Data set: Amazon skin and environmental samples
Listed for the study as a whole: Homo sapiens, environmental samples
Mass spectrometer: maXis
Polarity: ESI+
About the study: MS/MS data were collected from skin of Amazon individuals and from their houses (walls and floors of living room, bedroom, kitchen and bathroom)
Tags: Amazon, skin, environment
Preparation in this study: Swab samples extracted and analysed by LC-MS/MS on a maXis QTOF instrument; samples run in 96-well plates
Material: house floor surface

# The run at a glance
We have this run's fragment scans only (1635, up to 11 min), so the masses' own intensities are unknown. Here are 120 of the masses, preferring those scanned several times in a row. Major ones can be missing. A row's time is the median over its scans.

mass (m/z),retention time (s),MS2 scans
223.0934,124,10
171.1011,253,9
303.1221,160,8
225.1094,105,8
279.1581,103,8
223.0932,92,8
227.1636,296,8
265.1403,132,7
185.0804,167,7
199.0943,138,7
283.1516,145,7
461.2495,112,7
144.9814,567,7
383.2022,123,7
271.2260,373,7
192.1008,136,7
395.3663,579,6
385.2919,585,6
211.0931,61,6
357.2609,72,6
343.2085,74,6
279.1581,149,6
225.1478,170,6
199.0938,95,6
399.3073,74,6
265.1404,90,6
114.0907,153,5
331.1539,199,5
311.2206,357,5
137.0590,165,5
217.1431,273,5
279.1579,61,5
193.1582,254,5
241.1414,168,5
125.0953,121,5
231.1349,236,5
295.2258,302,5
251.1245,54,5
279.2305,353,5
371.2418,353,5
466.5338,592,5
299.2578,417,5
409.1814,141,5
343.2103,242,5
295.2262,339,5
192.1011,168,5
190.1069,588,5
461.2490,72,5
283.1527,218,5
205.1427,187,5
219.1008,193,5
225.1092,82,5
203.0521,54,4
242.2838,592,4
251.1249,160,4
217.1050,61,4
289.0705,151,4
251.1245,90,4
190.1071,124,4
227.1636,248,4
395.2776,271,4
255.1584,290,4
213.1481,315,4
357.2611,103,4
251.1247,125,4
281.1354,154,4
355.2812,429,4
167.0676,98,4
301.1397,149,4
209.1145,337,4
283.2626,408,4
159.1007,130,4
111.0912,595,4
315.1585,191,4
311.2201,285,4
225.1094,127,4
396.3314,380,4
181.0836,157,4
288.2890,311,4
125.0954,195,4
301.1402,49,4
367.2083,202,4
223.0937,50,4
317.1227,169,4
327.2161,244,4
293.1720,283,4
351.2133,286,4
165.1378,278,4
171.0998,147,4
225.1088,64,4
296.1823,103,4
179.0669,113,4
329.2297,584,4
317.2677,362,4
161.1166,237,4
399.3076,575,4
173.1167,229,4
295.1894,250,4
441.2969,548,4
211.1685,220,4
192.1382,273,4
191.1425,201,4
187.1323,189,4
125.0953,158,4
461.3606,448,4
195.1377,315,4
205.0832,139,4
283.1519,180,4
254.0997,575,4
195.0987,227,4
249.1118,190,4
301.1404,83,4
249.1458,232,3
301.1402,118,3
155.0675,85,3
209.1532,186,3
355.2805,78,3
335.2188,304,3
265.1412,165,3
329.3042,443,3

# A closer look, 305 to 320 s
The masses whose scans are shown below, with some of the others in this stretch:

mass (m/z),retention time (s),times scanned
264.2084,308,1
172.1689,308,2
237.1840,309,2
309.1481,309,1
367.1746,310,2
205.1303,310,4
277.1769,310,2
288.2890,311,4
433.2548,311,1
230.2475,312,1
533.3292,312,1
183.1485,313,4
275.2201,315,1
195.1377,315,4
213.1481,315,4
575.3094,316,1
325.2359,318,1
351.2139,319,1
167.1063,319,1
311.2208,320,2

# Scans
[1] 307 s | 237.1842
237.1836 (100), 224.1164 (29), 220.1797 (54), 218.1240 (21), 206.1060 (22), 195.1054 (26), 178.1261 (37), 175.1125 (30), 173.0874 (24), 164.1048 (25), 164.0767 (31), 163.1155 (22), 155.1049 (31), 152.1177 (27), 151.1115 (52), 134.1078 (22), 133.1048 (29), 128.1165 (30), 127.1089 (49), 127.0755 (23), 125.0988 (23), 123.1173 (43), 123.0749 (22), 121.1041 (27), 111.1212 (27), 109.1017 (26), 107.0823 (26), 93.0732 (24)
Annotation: Best ion formula, uncertain: C15H25O2+. Much of the strong signal is not assigned to this ion.

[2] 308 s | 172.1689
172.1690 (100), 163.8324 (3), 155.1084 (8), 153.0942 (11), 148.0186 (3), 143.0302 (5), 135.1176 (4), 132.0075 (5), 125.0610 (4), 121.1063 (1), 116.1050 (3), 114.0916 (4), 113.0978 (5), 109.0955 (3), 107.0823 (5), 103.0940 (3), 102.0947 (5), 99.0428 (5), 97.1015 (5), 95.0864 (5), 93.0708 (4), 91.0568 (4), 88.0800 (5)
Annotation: Best ion formula, uncertain: C10H22NO+. A better scan would help confirm this.

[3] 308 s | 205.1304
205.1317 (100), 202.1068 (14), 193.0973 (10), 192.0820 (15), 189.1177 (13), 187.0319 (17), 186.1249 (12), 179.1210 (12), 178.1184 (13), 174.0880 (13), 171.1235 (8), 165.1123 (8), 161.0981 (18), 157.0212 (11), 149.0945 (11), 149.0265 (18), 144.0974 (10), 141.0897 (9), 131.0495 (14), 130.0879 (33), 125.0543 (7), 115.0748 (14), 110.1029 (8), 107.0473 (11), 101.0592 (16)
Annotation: Best ion formula, uncertain: C10H18N2NaO+. Another ion of the same compound would help confirm this. Much of the strong signal is not assigned to this ion.

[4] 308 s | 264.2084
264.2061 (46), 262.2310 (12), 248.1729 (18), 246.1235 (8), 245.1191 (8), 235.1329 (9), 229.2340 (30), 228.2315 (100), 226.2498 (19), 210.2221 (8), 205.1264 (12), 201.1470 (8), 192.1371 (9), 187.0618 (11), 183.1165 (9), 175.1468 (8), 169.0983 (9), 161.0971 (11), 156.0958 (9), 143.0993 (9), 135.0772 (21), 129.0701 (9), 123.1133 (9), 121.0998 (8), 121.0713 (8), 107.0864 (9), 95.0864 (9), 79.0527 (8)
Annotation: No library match. No formula scored well. Losses from the precursor: HCl to 228.2315. Fragments with one fitting formula: 107.0864 C8H11+, 95.0864 C7H11+.

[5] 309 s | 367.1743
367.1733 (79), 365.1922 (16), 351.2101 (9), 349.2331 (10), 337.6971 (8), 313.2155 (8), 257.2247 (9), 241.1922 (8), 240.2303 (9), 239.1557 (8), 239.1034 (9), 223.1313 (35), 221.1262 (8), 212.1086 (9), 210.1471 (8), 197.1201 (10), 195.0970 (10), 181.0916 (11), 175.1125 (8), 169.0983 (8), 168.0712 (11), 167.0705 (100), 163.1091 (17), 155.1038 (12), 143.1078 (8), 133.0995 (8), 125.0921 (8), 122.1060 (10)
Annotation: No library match. No formula scored well.

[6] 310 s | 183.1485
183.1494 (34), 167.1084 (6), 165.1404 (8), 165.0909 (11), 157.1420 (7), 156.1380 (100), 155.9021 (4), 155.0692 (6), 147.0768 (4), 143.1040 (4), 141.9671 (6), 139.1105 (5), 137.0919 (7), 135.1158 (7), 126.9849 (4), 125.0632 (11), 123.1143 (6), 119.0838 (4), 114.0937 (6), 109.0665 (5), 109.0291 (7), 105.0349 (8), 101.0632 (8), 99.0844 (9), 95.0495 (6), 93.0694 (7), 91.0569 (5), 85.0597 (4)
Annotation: C10H19N2O+; most likely C10H18N2O as [M+H]+. No structure assigned. A better scan would help confirm this. Confidence 0.84.
Peaks: 183.1494 C10H19N2O+ (precursor) | 156.1380 C9H18NO+ (loss of HCN) | 95.0495 C6H7O+ (loss of C4H12N2) | 93.0694 C7H9+ (loss of C3H10N2O)

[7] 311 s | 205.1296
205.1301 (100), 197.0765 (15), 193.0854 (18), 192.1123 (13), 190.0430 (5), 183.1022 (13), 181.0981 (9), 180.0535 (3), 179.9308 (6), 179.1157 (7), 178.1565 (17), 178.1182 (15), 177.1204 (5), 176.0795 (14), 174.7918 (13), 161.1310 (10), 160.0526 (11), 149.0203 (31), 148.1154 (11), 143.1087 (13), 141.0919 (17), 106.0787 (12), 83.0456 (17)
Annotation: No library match. No formula scored well. Losses from the precursor: HCN to 178.1182.

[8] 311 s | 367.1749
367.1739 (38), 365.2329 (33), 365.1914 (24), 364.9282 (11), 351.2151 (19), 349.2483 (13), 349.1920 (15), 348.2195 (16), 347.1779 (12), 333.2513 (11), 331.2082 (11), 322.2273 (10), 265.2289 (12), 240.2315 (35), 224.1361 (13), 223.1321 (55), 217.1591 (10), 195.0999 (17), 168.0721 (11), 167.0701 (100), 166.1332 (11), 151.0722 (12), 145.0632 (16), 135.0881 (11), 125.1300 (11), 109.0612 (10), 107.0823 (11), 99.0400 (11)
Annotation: Best ion formula, uncertain: C19H27O7+. Much of the strong signal is not assigned to this ion.

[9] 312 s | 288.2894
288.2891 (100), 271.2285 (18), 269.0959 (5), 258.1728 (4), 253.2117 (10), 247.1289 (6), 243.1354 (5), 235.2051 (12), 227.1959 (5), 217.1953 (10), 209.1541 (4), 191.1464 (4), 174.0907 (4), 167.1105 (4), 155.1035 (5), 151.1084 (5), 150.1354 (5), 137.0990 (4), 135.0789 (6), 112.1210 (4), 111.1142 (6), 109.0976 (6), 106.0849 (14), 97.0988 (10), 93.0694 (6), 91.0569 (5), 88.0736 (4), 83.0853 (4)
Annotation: Best ion formula, uncertain: C17H38NO2+. A better scan would help confirm this.

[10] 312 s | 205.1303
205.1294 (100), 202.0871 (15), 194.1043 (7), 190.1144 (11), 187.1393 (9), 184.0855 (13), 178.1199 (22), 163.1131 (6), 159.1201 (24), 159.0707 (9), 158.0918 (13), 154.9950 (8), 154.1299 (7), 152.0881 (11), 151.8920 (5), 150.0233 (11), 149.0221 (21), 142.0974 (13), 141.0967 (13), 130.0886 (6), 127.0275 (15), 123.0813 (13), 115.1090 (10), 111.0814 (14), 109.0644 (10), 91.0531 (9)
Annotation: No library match. No formula scored well. Losses from the precursor: HCN to 178.1199. Fragments with one fitting formula: 158.0918 C6H12N3O2+, 123.0813 C8H11O+, 111.0814 C7H11O+.

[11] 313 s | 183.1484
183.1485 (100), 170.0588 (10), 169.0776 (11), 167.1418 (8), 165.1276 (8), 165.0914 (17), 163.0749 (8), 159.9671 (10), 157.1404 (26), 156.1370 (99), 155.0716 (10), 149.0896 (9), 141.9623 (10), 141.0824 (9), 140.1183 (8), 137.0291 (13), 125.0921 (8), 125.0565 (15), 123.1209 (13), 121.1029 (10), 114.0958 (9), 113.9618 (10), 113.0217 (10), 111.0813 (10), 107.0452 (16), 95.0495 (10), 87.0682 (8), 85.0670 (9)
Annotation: Best ion formula, uncertain: C10H19N2O+. A better scan would help confirm this.

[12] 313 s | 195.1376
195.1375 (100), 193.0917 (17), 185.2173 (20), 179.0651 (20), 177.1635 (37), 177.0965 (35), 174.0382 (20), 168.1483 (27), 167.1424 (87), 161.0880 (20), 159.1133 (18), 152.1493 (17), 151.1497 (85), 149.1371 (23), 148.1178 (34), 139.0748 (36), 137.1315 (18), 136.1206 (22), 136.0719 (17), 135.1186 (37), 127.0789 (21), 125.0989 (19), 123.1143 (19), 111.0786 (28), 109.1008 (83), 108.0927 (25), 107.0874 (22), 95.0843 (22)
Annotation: Ion formula C12H19O2+; adduct and structure open. Much of the strong signal is not assigned to this ion.

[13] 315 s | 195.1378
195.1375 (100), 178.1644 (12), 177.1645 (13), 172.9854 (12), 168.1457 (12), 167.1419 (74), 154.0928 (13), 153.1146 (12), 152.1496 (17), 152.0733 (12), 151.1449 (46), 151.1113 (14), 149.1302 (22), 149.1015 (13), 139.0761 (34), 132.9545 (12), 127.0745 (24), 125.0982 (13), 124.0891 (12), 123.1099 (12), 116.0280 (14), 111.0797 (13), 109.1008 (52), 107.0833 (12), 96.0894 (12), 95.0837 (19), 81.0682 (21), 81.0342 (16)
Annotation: Ion formula C12H19O2+; adduct and structure open.

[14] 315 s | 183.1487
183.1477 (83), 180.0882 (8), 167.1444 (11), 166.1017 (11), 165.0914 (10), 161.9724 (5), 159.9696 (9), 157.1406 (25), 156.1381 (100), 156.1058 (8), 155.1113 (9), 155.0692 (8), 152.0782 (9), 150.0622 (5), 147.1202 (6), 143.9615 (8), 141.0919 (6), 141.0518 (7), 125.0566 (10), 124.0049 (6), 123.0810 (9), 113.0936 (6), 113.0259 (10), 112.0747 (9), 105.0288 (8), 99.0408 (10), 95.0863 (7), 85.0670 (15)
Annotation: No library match. No formula scored well. Losses from the precursor: HCN to 156.1381. Fragments with one fitting formula: 123.0810 C8H11O+, 95.0863 C7H11+.

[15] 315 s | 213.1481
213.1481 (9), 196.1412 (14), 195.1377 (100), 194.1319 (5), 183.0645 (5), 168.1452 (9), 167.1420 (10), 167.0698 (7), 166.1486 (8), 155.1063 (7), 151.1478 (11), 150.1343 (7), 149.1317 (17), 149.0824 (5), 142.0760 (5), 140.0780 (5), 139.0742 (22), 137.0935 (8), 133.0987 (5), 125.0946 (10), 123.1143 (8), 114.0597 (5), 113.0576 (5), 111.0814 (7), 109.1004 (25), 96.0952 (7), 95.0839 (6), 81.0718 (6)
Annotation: Ion formula C12H21O3+; adduct and structure open. A better scan would help confirm this. Confidence 0.97.
Peaks: 213.1481 C12H21O3+ (precursor) | 195.1377 C12H19O2+ (loss of H2O) | 167.1420 C11H19O+ (loss of CH2O2) | 155.1063 C9H15O2+ (loss of C3H6O) | 151.1478 C11H19+ (loss of CH2O3) | 149.1317 C11H17+ (loss of CH2O2 + H2O) | 111.0814 C7H11O+ | 109.1004 C8H13+

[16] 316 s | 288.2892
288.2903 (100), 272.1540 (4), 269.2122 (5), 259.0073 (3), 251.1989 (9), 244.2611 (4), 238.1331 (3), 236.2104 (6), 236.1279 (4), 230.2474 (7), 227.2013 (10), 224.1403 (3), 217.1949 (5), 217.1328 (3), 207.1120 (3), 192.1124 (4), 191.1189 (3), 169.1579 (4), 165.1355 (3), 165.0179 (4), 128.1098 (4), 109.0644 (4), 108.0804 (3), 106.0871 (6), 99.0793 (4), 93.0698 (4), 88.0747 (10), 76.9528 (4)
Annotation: Best ion formula, uncertain: C17H38NO2+. A better scan would help confirm this.

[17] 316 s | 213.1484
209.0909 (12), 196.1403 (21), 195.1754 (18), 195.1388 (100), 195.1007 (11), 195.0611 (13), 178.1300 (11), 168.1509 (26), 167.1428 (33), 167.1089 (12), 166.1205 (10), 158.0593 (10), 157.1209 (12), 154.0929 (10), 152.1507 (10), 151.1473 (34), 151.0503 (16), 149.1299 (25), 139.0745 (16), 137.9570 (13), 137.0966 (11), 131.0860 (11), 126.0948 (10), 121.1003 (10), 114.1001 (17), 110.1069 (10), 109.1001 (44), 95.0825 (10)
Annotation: Ion formula C12H21O3+; adduct and structure open.

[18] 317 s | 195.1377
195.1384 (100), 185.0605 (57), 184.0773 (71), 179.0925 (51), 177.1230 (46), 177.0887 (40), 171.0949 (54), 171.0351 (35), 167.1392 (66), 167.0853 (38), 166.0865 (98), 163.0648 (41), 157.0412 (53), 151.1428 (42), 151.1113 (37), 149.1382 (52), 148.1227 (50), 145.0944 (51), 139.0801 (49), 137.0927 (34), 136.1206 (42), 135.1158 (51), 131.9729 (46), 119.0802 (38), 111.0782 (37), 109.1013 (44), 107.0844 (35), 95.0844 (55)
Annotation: Best ion formula, uncertain: C12H19O2+. Much of the strong signal is not assigned to this ion.

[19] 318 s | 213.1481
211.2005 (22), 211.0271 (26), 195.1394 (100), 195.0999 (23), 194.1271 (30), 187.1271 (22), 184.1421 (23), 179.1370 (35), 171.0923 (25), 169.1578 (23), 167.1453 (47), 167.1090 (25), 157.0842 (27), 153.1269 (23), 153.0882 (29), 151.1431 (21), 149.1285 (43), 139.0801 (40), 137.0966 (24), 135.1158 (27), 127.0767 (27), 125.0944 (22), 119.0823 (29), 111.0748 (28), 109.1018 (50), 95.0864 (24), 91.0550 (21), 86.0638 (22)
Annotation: Best ion formula, uncertain: C12H21O3+. Much of the strong signal is not assigned to this ion.

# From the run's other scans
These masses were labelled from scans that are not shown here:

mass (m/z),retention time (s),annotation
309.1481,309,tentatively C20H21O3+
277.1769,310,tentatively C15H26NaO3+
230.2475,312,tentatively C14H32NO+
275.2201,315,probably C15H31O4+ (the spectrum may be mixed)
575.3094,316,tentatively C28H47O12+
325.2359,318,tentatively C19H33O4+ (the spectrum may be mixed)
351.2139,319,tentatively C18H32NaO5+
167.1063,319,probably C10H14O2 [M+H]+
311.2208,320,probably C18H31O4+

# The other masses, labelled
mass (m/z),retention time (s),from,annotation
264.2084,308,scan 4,not assigned
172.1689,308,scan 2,tentatively C10H22NO+
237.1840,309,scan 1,tentatively C15H25O2+ (the spectrum may be mixed)
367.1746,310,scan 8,tentatively C19H27O7+ (the spectrum may be mixed)
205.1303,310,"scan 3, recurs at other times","tentatively C10H18N2NaO+ (the spectrum may be mixed) (perhaps background, or a peak's tail)"
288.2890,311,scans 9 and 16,tentatively C17H38NO2+
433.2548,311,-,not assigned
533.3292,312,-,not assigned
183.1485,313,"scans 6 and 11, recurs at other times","probably C10H18N2O [M+H]+ (perhaps background, or a peak's tail)"
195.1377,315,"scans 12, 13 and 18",probably C12H19O2+ (the spectrum may be mixed)
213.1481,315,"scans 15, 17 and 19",probably C12H21O3+